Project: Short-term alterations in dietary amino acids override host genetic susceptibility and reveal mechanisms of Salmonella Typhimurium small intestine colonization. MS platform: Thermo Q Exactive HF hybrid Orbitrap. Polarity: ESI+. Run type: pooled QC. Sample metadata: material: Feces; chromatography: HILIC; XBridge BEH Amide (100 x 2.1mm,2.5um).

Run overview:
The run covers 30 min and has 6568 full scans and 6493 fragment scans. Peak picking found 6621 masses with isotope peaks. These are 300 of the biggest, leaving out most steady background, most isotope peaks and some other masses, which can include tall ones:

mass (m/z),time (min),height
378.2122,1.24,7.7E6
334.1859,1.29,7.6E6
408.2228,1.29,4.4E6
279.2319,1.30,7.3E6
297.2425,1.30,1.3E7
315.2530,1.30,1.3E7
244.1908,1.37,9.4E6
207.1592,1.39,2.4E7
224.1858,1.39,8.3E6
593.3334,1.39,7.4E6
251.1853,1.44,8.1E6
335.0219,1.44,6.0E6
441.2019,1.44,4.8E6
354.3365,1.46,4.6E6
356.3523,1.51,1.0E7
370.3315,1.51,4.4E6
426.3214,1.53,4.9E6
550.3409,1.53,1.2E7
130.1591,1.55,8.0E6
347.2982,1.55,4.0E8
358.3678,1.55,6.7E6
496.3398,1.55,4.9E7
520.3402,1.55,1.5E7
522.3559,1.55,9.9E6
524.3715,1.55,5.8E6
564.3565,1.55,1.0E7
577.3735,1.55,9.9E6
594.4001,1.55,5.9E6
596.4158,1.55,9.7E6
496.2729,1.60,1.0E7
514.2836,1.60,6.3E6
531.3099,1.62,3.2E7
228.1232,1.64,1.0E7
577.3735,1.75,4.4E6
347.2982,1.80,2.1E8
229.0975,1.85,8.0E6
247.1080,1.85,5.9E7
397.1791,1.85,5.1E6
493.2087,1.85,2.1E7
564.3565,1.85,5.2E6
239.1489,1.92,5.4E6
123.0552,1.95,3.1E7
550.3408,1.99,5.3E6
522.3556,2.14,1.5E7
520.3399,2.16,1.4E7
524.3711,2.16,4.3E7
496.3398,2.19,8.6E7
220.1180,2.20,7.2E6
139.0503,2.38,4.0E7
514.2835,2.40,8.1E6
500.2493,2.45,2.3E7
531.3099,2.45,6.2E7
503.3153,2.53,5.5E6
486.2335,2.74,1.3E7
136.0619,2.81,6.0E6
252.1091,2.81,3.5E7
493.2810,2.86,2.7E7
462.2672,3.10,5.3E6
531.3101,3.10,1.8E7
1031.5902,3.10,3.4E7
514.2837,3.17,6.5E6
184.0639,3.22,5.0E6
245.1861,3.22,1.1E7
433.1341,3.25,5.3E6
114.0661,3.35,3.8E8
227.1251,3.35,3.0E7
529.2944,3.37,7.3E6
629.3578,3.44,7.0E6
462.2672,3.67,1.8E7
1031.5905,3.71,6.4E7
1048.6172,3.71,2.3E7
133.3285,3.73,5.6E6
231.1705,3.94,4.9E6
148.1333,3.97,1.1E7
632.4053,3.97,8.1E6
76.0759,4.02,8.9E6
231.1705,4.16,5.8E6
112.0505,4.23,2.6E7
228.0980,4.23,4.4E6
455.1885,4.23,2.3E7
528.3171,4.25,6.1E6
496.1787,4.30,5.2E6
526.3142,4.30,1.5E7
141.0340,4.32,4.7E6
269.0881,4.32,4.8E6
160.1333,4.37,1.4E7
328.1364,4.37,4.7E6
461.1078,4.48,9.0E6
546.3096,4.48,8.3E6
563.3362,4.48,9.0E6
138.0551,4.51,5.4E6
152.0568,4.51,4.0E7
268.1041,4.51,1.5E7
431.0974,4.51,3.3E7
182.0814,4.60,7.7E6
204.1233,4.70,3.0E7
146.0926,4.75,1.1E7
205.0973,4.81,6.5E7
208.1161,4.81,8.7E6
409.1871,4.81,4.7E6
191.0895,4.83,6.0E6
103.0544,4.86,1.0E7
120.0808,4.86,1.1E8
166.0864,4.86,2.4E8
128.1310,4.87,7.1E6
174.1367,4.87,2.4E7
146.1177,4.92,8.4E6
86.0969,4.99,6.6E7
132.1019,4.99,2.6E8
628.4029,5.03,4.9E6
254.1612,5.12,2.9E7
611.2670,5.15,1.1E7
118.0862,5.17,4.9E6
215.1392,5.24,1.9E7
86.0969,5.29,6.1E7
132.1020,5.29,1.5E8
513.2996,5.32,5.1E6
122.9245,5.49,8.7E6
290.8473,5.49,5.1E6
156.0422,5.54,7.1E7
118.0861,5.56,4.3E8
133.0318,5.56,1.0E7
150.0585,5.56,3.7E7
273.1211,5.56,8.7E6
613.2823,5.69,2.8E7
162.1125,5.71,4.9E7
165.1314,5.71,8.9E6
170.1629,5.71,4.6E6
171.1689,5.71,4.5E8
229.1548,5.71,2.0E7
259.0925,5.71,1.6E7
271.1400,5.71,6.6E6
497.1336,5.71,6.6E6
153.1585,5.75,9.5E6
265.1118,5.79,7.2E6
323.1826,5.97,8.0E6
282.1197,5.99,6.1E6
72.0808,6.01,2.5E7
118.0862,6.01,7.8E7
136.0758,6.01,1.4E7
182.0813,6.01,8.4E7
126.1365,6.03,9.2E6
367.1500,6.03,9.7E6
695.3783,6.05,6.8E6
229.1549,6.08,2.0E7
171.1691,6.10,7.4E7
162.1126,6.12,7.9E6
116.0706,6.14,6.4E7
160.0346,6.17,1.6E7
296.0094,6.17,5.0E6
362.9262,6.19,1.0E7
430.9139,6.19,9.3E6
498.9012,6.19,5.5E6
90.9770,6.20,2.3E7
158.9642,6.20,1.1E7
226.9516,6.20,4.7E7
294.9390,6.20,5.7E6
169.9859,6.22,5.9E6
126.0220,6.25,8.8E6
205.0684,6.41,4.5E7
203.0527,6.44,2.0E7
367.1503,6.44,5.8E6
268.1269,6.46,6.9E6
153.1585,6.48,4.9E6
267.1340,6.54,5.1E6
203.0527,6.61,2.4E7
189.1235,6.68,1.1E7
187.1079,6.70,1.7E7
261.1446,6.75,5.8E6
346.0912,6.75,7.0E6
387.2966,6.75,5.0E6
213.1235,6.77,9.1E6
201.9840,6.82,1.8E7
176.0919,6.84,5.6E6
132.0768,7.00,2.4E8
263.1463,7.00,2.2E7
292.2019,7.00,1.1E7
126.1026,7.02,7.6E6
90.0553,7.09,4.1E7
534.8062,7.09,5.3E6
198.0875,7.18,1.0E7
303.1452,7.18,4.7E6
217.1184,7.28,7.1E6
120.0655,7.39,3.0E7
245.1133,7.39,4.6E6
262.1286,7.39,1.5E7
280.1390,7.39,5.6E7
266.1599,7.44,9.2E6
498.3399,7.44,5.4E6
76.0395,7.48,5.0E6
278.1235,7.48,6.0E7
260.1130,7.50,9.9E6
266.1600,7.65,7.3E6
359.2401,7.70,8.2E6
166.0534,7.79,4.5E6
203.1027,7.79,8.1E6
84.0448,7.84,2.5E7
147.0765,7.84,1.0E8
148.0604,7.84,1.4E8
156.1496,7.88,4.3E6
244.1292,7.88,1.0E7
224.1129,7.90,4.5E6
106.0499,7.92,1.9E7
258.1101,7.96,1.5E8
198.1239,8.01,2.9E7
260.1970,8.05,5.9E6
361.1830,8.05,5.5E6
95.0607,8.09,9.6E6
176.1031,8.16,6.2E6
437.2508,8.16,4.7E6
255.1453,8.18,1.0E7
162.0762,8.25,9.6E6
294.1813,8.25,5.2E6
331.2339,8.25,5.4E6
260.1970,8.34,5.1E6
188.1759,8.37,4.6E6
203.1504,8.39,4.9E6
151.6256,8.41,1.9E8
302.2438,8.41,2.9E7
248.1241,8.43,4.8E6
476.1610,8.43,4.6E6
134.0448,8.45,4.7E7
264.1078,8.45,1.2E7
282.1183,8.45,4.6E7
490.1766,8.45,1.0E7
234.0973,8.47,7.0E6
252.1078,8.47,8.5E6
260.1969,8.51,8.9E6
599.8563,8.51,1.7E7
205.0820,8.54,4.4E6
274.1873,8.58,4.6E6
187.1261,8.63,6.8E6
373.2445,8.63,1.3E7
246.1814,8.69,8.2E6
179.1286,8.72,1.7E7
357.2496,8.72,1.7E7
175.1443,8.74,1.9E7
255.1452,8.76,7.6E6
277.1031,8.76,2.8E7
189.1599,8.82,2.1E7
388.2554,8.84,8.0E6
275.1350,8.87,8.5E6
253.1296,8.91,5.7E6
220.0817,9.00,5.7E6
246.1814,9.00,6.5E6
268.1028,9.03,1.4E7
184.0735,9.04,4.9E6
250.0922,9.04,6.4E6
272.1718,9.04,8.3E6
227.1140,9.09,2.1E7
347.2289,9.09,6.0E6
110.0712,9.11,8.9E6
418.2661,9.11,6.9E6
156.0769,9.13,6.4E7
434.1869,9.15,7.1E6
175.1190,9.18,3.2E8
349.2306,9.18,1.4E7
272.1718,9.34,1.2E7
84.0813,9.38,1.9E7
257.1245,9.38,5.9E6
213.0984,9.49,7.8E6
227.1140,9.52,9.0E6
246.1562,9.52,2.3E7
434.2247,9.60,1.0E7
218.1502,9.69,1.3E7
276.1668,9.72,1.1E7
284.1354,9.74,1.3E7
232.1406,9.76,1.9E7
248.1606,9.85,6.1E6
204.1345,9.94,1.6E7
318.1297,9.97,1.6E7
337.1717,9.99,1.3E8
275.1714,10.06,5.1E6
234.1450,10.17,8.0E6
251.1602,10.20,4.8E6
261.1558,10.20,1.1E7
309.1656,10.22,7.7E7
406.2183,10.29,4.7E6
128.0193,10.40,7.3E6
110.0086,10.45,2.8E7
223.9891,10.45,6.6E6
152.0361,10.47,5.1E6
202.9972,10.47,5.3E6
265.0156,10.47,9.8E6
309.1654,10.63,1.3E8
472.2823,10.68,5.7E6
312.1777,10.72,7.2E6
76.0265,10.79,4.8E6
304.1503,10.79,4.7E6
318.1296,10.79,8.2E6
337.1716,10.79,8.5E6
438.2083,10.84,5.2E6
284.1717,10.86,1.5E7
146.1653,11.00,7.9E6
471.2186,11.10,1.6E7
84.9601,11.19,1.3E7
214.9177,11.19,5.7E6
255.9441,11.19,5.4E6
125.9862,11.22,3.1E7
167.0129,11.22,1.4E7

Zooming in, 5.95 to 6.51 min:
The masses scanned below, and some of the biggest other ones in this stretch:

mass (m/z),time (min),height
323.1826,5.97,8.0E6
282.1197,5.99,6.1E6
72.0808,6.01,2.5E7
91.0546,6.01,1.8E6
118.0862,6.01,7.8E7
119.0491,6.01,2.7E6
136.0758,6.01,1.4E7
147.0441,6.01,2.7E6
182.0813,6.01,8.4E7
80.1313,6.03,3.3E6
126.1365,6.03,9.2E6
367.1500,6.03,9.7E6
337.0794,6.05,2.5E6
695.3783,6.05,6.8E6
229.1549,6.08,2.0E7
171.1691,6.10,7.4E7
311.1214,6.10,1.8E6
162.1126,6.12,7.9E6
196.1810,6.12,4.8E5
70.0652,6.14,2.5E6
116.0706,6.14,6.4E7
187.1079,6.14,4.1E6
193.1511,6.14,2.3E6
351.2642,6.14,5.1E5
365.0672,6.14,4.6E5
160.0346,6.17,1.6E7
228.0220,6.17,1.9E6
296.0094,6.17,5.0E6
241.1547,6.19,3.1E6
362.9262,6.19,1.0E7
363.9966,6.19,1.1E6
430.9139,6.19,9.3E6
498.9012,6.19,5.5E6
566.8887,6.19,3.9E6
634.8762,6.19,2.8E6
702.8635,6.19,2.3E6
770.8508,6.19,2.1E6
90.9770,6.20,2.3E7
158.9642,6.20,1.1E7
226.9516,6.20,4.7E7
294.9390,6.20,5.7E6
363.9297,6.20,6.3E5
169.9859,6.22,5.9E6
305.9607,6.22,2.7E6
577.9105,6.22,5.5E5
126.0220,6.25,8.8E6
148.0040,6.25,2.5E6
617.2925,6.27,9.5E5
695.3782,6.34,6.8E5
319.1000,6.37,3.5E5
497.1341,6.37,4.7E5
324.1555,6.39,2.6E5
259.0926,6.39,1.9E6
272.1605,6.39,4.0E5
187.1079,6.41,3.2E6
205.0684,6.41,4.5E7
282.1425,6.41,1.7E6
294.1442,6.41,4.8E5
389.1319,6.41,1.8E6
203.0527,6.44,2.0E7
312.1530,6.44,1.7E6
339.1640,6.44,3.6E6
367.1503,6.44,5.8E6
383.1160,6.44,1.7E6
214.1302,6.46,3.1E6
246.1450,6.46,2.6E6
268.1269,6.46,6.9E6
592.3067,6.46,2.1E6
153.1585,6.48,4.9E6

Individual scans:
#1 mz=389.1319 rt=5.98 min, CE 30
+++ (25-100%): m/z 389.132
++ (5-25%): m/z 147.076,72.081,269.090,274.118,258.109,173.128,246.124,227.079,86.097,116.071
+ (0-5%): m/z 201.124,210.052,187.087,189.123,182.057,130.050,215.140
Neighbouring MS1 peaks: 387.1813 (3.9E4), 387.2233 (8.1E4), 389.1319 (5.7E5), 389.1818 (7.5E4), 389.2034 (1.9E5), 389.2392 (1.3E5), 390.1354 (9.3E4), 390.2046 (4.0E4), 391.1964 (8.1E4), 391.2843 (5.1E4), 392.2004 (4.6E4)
Likely formula C17H22N2O7 ([M+Na]+, ion C17H22N2NaO7+). A better scan would help confirm this. Estimated probability 0.92.
Structure candidates for C17H22N2O7 [M+Na]+, most likely first:
O=CC(NC(Cc1c[nH]c2ccccc12)C(=O)O)C(O)C(O)C(O)CO (in silico): 0.10
O=C(O)C(CC1=C2C=CC=CC2N=C1)NCC1(O)OCC(O)C(O)C1O: 0.08
something else: 0.82
Assigned peaks:
72.081: C4H10N+
86.097: C5H12N+
116.071: C5H10NO2+
130.050: C5H8NO3+
147.076: C5H11N2O3+
173.128: C8H17N2O2+
182.057: C10H9NNaO+
187.087: C11H11N2O+
189.123: C8H17N2O3+
201.124: C9H17N2O3+ (loss of C8H5NaO4)
210.052: C11H9NNaO2+ (loss of C6H13NO5)
215.140: C10H19N2O3+ (loss of C7H3NaO4)
227.079: C11H12N2NaO2+ (loss of C6H10O5)
246.124: C13H19NaO3+•
269.090: C13H14N2NaO3+ (loss of C4H8O4)
274.118: C14H19NaO4+•
389.132: precursor

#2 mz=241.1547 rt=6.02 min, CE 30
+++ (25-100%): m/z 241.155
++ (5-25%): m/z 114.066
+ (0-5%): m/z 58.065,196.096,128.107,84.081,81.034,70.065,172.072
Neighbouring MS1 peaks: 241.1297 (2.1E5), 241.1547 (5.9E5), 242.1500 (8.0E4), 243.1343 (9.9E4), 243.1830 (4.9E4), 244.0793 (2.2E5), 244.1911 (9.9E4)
The ion is C12H21N2O3+. A better scan would help confirm this.

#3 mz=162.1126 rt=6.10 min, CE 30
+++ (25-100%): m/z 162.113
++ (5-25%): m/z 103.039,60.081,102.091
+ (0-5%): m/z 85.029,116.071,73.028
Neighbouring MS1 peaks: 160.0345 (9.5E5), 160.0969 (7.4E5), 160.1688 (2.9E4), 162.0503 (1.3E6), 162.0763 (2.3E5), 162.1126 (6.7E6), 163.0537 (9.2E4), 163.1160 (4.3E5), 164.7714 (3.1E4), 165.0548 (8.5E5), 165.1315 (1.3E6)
The ion is C7H16NO3+. Estimated probability 1.00.
Assigned peaks:
60.081: C3H10N+ (loss of C4H6O3)
73.028: C3H5O2+ (loss of C4H11NO)
85.029: C4H5O2+
102.091: C5H12NO+ (loss of C2H4O2)
103.039: C4H7O3+ (loss of C3H9N)
116.071: C5H10NO2+ (loss of C2H6O)
162.113: precursor

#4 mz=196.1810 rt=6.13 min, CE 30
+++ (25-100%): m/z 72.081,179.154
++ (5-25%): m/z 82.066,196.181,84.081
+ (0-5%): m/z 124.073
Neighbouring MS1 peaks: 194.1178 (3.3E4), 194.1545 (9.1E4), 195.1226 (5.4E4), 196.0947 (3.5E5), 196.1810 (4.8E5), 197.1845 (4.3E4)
The ion is C11H22N3+. Estimated probability 0.99.
Structure candidates for C11H21N3 [M+H]+, most likely first:
NCCCCNCCCn1cccc1 (in silico): 0.15
something else: 0.85
Assigned peaks:
72.081: C4H10N+ (loss of C7H12N2)
82.066: C5H8N+ (loss of C6H14N2)
84.081: C5H10N+ (loss of C6H12N2)
179.154: C11H19N2+ (loss of NH3)
196.181: precursor

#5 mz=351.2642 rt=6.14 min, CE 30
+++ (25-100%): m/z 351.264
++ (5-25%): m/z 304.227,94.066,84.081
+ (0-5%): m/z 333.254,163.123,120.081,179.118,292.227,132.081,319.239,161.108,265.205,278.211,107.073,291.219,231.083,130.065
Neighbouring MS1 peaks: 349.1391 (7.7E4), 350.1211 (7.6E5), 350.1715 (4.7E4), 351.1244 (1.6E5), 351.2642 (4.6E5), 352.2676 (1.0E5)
Tentative composition C20H35N2O3+. Estimated probability 0.59.
Assigned peaks:
84.081: C5H10N+
94.066: C6H8N+
120.081: C8H10N+
130.065: C9H8N+
132.081: C9H10N+
161.108: C10H13N2+ (loss of C10H22O3)
163.123: C10H15N2+ (loss of C10H20O3)
179.118: C10H15N2O+ (loss of C10H20O2)
278.211: C17H28NO2+ (loss of C3H7NO)
292.227: C18H30NO2+ (loss of C2H5NO)
304.227: C19H30NO2+ (loss of CH5NO)
319.239: C19H31N2O2+ (loss of CH4O)
333.254: C20H33N2O2+ (loss of H2O)
351.264: precursor

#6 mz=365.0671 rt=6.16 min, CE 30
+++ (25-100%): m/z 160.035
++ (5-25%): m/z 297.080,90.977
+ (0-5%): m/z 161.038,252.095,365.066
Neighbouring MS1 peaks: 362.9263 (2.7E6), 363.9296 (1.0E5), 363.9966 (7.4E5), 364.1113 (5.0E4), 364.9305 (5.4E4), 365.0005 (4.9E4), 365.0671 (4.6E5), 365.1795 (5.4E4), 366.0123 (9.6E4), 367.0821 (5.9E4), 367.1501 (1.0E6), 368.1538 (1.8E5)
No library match. Ranked ion formulas (unconfirmed): C15H18NaO7S+ 0.09.

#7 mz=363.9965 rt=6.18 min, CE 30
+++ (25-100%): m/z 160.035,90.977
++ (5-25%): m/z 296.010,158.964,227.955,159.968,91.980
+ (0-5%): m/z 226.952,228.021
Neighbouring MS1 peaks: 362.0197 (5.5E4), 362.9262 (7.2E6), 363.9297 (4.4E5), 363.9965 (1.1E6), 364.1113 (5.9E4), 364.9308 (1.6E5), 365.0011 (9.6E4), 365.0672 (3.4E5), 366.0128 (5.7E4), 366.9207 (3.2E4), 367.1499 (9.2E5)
Reads as inorganic or metal-containing ion. Estimated probability 0.80.

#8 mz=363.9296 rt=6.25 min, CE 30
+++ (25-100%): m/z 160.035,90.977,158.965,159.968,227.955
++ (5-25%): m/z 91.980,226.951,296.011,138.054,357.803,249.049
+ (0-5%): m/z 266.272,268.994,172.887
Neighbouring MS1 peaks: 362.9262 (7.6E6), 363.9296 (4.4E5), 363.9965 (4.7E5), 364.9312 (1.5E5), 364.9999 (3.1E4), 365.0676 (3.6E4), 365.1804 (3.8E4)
Reads as inorganic or metal-containing ion. Estimated probability 0.80. The spectrum may be mixed.

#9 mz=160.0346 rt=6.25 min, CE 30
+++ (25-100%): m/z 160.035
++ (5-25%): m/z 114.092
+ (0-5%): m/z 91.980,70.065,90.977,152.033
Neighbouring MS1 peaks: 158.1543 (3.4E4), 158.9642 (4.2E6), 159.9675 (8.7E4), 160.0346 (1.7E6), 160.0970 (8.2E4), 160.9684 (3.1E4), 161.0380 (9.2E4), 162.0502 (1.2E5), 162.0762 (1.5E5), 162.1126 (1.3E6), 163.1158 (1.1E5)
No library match. Formula: undetermined.

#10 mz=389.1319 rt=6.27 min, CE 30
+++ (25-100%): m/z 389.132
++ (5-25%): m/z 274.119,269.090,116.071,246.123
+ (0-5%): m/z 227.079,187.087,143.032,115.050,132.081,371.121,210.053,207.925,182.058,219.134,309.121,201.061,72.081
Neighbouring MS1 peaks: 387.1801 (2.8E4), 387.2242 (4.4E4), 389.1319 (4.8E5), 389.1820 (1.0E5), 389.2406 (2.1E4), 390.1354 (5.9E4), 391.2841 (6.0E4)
Likely formula C17H22N2O7 ([M+Na]+, ion C17H22N2NaO7+). Estimated probability 0.98.
Structure candidates for C17H22N2O7 [M+Na]+, most likely first:
O=CC(NC(Cc1c[nH]c2ccccc12)C(=O)O)C(O)C(O)C(O)CO (in silico): 0.12
O=C(O)C(CC1=C2C=CC=CC2N=C1)NCC1(O)OCC(O)C(O)C1O: 0.09
something else: 0.79
Assigned peaks:
72.081: C4H10N+
115.050: C4H7N2O2+
116.071: C5H10NO2+
132.081: C9H10N+
143.032: C4H8NaO4+
182.058: C10H9NNaO+
187.087: C11H11N2O+
210.053: C11H9NNaO2+ (loss of C6H13NO5)
219.134: C9H19N2O4+ (loss of C8H3NaO3)
227.079: C11H12N2NaO2+ (loss of C6H10O5)
246.123: C13H19NaO3+•
269.090: C13H14N2NaO3+ (loss of C4H8O4)
309.121: C16H18N2NaO3+ (loss of CH4O4)
371.121: C17H20N2NaO6+ (loss of H2O)
389.132: precursor

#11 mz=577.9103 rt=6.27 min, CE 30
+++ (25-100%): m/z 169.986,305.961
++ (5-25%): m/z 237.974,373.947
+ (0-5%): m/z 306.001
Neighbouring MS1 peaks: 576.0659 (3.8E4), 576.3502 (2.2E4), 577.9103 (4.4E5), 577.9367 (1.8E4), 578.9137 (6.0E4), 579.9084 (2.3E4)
Reads as inorganic or metal-containing ion. Estimated probability 0.80.

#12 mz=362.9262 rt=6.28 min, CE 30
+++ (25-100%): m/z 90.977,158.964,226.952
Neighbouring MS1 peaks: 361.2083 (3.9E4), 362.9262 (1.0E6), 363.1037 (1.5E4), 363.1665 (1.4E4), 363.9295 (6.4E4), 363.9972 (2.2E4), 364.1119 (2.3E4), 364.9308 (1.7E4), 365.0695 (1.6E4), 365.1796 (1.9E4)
Reads as salt cluster ion. Estimated probability 0.80.

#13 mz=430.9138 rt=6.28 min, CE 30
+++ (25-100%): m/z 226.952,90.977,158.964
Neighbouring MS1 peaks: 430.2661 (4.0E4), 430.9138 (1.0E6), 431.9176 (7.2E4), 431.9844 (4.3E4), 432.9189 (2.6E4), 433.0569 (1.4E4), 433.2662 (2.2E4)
Reads as salt cluster ion. Estimated probability 0.80.

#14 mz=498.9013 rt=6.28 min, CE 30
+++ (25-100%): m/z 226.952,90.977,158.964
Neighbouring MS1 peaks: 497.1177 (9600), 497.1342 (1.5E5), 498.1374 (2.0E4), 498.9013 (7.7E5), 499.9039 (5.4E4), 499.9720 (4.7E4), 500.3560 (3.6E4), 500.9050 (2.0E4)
Reads as salt cluster ion. Estimated probability 0.96.

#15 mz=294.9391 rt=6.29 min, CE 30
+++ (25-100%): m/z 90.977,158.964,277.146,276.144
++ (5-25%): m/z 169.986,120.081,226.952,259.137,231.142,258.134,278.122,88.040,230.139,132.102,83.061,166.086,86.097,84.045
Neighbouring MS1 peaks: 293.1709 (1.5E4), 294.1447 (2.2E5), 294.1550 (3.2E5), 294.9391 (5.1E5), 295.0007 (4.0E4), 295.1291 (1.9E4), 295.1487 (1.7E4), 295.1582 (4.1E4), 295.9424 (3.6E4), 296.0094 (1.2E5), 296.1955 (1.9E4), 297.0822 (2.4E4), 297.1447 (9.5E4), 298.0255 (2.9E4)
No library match. Formula: undetermined. Low-mass fragments fit 88.040 C3H6NO2+, 86.097 C5H12N+, 84.045 C4H6NO+, 83.061 C4H7N2+.

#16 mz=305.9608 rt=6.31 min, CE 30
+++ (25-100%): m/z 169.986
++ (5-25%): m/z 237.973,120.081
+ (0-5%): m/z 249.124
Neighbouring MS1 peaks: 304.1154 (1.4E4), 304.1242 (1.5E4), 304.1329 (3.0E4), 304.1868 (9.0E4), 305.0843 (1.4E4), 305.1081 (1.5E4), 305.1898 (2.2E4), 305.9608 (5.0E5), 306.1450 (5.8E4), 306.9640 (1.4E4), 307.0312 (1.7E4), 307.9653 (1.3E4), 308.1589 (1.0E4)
Reads as inorganic or metal-containing ion. Estimated probability 0.80.

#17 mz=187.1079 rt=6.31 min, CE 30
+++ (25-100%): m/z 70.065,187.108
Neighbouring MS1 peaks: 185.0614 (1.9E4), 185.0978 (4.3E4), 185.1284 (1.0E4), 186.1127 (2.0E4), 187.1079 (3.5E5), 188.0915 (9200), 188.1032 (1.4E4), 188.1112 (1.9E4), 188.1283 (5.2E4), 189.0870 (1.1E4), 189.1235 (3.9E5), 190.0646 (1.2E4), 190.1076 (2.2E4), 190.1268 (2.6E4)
Likely formula C8H14N2O3 ([M+H]+, ion C8H15N2O3+). Estimated probability 0.77. Likely class: Carboxylic acids and derivatives.
Structure candidates for C8H14N2O3 [M+H]+, most likely first:
Alanyl-proline, CC(N)C(=O)N1CCCC1C(=O)O: 0.26
H-pro-ala-oh, CC(NC(=O)C1CCCN1)C(=O)O: 0.05
Methyl prolylglycinate, COC(=O)CNC(=O)C1CCCN1: 0.04
something else: 0.65
Assigned peaks:
70.065: C4H8N+ (loss of C4H7NO3)
187.108: precursor

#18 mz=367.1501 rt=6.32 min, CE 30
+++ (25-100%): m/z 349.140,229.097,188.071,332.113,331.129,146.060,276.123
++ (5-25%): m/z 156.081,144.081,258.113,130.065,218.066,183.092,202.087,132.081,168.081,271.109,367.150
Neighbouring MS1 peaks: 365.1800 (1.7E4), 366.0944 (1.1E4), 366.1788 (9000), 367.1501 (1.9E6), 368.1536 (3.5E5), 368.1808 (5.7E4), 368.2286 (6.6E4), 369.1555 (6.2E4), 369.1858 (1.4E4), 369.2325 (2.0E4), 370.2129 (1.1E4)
This mass peaks at the same time as that of scan 1, and together they fit one molecule, C17H22N2O7, as [M+Na]+ there and [M+H]+ here. [M+H]+ of C17H22N2O7; probably 1-beta-D-Glucopyranosyl-L-tryptophan, NC(Cc1cn(C2OC(CO)C(O)C(O)C2O)c2ccccc12)C(=O)O or a near isomer. Estimated probability 0.86.
Assigned peaks:
130.065: C9H8N+
132.081: C9H10N+
144.081: C10H10N+
146.060: C9H8NO+
156.081: C11H10N+
168.081: C12H10N+ (loss of C5H13NO7)
183.092: C12H11N2+ (loss of C5H12O7)
188.071: C11H10NO2+ (loss of C6H13NO5)
218.066: C8H12NO6+ (loss of C9H11NO)
229.097: C13H13N2O2+ (loss of C4H10O5)
258.113: C15H16NO3+ (loss of C2H7NO4)
271.109: C15H15N2O3+
276.123: C15H18NO4+ (loss of C2H5NO3)
331.129: C17H19N2O5+ (loss of 2 H2O)
332.113: C17H18NO6+ (loss of H2O + NH3)
349.140: C17H21N2O6+ (loss of H2O)
367.150: precursor

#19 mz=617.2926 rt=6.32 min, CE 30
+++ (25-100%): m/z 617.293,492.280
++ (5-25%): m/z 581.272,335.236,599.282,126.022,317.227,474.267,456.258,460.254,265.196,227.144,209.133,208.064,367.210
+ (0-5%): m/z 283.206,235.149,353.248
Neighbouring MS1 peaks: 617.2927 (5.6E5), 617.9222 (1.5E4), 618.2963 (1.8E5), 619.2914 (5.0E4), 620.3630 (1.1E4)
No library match. Formula: undetermined. Precursor loses H2O to 599.282, 2 H2O to 581.272.

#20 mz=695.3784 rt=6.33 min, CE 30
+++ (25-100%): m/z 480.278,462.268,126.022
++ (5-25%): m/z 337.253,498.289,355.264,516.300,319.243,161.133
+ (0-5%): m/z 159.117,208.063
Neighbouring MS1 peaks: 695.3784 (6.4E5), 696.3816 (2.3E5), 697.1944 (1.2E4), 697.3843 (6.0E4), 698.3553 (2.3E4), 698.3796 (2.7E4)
Likely formula C32H55NO12S ([M+NH4]+, ion C32H59N2O12S+).

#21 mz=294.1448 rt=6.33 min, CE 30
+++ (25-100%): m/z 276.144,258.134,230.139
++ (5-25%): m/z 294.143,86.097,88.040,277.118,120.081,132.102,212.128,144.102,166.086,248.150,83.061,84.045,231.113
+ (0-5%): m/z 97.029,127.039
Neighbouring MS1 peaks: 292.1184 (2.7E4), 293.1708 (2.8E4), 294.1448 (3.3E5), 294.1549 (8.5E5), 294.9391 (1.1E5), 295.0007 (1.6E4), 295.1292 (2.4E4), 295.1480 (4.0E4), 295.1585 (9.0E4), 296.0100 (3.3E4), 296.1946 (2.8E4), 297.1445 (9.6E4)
Tentative composition C14H20N3O4+. Another ion of the same compound would help confirm this. Much of the strong signal is not assigned to this ion. The spectrum may be mixed.

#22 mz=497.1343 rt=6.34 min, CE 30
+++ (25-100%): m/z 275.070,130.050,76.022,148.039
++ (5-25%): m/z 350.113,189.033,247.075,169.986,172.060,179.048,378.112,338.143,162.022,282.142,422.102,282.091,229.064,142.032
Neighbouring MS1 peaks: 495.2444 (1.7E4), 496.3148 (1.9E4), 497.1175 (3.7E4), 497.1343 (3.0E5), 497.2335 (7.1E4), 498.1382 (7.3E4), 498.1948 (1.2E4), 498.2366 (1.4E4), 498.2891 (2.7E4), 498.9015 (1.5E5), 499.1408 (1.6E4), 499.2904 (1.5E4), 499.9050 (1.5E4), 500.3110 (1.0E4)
Likely formula C20H24N4O9S ([M+H]+, ion C20H25N4O9S+). Estimated probability 0.78. Likely class: Carboxylic acids and derivatives.
Assigned peaks:
76.022: C2H6NS+
130.050: C5H8NO3+
142.032: C6H8NOS+
148.039: C8H6NO2+
162.022: C5H8NO3S+
172.060: C7H10NO4+
229.064: C9H13N2O3S+
282.091: C12H16N3O3S+
350.113: C19H16N3O4+
378.112: C17H20N3O5S+ (loss of C3H5NO4)
422.102: C18H20N3O7S+ (loss of C2H5NO2)

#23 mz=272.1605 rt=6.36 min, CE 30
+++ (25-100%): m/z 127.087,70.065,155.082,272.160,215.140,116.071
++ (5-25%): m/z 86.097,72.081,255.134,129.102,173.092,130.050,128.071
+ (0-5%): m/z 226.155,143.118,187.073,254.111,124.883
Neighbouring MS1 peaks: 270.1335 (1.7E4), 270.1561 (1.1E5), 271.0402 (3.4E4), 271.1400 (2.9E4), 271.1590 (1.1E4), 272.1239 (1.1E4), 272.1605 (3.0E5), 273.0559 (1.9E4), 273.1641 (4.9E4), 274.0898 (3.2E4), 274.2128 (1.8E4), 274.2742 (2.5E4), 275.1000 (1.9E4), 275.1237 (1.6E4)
[M+H]+ of C12H21N3O4; a weak lead is Gly-Pro-Val, CC(C)C(NC(=O)C1CCCN1C(=O)CN)C(=O)O or something close to it. Estimated probability 0.67. Likely class: Polypeptides.
Assigned peaks:
70.065: C4H8N+
72.081: C4H10N+
86.097: C5H12N+ (loss of C7H10N2O4)
116.071: C5H10NO2+ (loss of C7H12N2O2)
127.087: C6H11N2O+ (loss of C6H11NO3)
128.071: C6H10NO2+ (loss of C6H12N2O2)
129.102: C6H13N2O+ (loss of C6H9NO3)
130.050: C5H8NO3+ (loss of C7H14N2O)
143.118: C7H15N2O+ (loss of C5H7NO3)
155.082: C7H11N2O2+ (loss of C5H11NO2)
173.092: C7H13N2O3+ (loss of C5H9NO)
215.140: C10H19N2O3+ (loss of C2H3NO)
226.155: C11H20N3O2+ (loss of CH2O2)
255.134: C12H19N2O4+ (loss of NH3)
272.160: precursor

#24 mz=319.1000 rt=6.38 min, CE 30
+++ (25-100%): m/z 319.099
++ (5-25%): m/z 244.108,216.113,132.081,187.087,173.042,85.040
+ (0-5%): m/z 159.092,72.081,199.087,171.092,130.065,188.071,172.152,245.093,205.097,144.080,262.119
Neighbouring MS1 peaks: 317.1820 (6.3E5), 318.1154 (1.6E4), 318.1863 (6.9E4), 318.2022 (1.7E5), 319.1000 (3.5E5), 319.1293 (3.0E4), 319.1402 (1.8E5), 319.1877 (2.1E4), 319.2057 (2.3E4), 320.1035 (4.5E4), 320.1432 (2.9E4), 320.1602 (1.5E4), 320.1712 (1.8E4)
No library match. Formula: undetermined. Precursor loses C6H10O4 to 173.042. Low-mass fragments fit 85.040 C3H5N2O+, 72.081 C4H10N+.

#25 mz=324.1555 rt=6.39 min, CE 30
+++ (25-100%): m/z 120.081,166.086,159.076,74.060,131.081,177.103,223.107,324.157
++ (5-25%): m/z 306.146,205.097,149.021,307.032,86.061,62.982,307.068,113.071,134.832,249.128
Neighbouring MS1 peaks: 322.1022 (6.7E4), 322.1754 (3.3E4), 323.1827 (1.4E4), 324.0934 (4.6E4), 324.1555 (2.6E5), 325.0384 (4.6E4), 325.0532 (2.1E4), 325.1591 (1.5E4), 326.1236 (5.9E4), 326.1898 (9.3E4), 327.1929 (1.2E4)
[M+H]+ of C15H21N3O5; probably Thr-Gly-Phe, CC(O)C(N)C(=O)NCC(=O)NC(Cc1ccccc1)C(=O)O or a near isomer. Estimated probability 0.72. Likely class: Polypeptides.
Assigned peaks:
74.060: C3H8NO+
86.061: C4H8NO+
113.071: C5H9N2O+
120.081: C8H10N+
131.081: C5H11N2O2+ (loss of C10H11NO3)
159.076: C6H11N2O3+ (loss of C9H11NO2)
166.086: C9H12NO2+ (loss of C6H10N2O3)
177.103: C10H13N2O+ (loss of C5H9NO4)
205.097: C11H13N2O2+ (loss of C4H9NO3)
223.107: C11H15N2O3+ (loss of C4H7NO2)
306.146: C15H20N3O4+ (loss of H2O)
324.157: precursor

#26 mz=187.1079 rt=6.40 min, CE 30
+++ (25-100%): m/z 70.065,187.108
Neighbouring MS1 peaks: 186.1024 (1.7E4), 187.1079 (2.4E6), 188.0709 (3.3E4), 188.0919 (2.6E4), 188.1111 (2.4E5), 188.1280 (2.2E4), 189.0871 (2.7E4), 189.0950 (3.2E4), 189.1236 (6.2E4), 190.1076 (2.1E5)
[M+H]+ of C8H14N2O3; a weak lead is H-pro-ala-oh, CC(NC(=O)C1CCCN1)C(=O)O or something close to it. Estimated probability 0.51. Likely class: Carboxylic acids and derivatives.
Assigned peaks:
70.065: C4H8N+ (loss of C4H7NO3)
187.108: precursor

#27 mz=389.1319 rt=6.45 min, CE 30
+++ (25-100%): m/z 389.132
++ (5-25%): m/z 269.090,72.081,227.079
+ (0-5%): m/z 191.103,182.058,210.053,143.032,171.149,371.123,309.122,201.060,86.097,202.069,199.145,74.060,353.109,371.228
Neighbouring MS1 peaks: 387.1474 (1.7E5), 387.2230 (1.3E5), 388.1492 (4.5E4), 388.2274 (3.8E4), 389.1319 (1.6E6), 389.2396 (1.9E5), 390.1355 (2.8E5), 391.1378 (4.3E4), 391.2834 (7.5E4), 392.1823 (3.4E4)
Appears at about the same time as scan 18, and together they fit one molecule, C17H22N2O7, as [M+H]+ there and [M+Na]+ here. So this ion is probably C17H22N2NaO7+.
Structure candidates for C17H22N2O7 [M+Na]+, most likely first:
O=CC(NC(Cc1c[nH]c2ccccc12)C(=O)O)C(O)C(O)C(O)CO (in silico): 0.10
O=C(O)C(CC1=C2C=CC=CC2N=C1)NCC1(O)OCC(O)C(O)C1O: 0.08
something else: 0.82
Assigned peaks:
72.081: C4H10N+
74.060: C3H8NO+
86.097: C5H12N+
143.032: C4H8NaO4+
171.149: C9H19N2O+
182.058: C10H9NNaO+
191.103: C7H15N2O4+ (loss of C10H7NaO3)
199.145: C10H19N2O2+ (loss of C7H3NaO5)
202.069: C6H13NNaO5+ (loss of C11H9NO2)
210.053: C11H9NNaO2+ (loss of C6H13NO5)
227.079: C11H12N2NaO2+ (loss of C6H10O5)
269.090: C13H14N2NaO3+ (loss of C4H8O4)
309.122: C16H18N2NaO3+ (loss of CH4O4)
371.123: C17H20N2NaO6+ (loss of H2O)
389.132: precursor

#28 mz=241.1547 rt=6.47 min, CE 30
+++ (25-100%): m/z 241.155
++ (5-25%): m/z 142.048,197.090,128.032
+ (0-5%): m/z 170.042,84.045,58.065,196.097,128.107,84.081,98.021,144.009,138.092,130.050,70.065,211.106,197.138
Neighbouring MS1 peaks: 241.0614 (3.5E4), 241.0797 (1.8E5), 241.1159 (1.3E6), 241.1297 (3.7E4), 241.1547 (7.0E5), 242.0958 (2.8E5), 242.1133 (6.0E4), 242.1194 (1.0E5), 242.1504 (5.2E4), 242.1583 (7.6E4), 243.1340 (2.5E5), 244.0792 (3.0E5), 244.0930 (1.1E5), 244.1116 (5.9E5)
The ion is C12H21N2O3+. A better scan would help confirm this. The spectrum may be mixed.

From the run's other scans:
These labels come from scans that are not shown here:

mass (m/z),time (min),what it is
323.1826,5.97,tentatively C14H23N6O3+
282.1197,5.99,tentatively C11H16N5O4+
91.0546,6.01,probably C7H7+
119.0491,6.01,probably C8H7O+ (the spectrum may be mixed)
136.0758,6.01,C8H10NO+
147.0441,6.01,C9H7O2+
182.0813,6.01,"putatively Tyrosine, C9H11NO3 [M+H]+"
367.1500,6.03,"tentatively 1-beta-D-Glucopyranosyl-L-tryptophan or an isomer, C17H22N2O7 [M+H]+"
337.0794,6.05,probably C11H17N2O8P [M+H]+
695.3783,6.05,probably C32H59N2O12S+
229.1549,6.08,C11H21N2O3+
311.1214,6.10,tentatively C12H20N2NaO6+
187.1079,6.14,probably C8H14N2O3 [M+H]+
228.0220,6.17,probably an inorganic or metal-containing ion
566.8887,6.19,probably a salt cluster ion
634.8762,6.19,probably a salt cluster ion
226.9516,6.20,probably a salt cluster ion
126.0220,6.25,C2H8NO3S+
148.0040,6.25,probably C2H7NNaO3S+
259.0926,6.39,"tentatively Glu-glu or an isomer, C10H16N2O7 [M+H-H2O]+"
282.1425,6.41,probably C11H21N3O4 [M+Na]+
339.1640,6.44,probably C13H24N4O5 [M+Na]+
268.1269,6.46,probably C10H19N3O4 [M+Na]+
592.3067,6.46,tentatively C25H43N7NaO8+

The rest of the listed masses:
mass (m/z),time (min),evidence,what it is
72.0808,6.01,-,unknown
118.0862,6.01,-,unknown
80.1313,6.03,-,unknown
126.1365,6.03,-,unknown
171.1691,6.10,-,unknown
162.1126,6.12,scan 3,C7H16NO3+
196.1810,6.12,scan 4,C11H22N3+
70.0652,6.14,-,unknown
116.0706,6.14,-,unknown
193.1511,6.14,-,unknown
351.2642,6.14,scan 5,tentatively C20H35N2O3+
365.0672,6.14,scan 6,unknown
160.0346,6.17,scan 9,unknown
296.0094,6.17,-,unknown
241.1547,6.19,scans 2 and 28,probably C12H21N2O3+
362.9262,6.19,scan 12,probably a salt cluster ion
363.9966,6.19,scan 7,probably an inorganic or metal-containing ion
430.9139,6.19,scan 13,probably a salt cluster ion
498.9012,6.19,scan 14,probably a salt cluster ion
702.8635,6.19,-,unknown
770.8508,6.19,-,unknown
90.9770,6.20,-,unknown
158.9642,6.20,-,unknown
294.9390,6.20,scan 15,unknown
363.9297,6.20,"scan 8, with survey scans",probably an isotope peak of 362.9262
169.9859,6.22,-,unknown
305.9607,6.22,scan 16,probably an inorganic or metal-containing ion
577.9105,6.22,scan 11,probably an inorganic or metal-containing ion
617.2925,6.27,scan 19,unknown
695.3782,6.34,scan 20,probably C32H55NO12S [M+NH4]+
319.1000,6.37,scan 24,unknown
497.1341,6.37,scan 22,probably C20H24N4O9S [M+H]+
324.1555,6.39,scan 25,"likely Thr-Gly-Phe or an isomer, C15H21N3O5 [M+H]+"
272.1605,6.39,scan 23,"tentatively Gly-Pro-Val or an isomer, C12H21N3O4 [M+H]+"
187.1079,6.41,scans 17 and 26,"tentatively H-pro-ala-oh or an isomer, C8H14N2O3 [M+H]+"
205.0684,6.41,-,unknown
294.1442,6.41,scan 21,tentatively C14H20N3O4+ (the spectrum may be mixed)
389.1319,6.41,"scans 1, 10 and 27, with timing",probably [M+Na]+ of the molecule that gives 367.1503 (likely 1-beta-D-Glucopyranosyl-L-tryptophan or an isomer)
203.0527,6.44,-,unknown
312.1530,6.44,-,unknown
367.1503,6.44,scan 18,"likely 1-beta-D-Glucopyranosyl-L-tryptophan or an isomer, C17H22N2O7 [M+H]+"
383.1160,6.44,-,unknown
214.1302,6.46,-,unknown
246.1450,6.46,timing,probably [M+H]+ of the molecule that gives 268.1269 (C10H19N3O4)
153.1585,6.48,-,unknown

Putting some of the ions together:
- At 6.44 min, 2 masses probably come from one molecule, likely 1-beta-D-Glucopyranosyl-L-tryptophan or an isomer (C17H22N2O7): 367.1503 [M+H]+ and 389.1319 [M+Na]+.
- At 6.46 min, 2 masses probably come from one molecule, C10H19N3O4: 268.1269 [M+Na]+ and 246.1450 [M+H]+.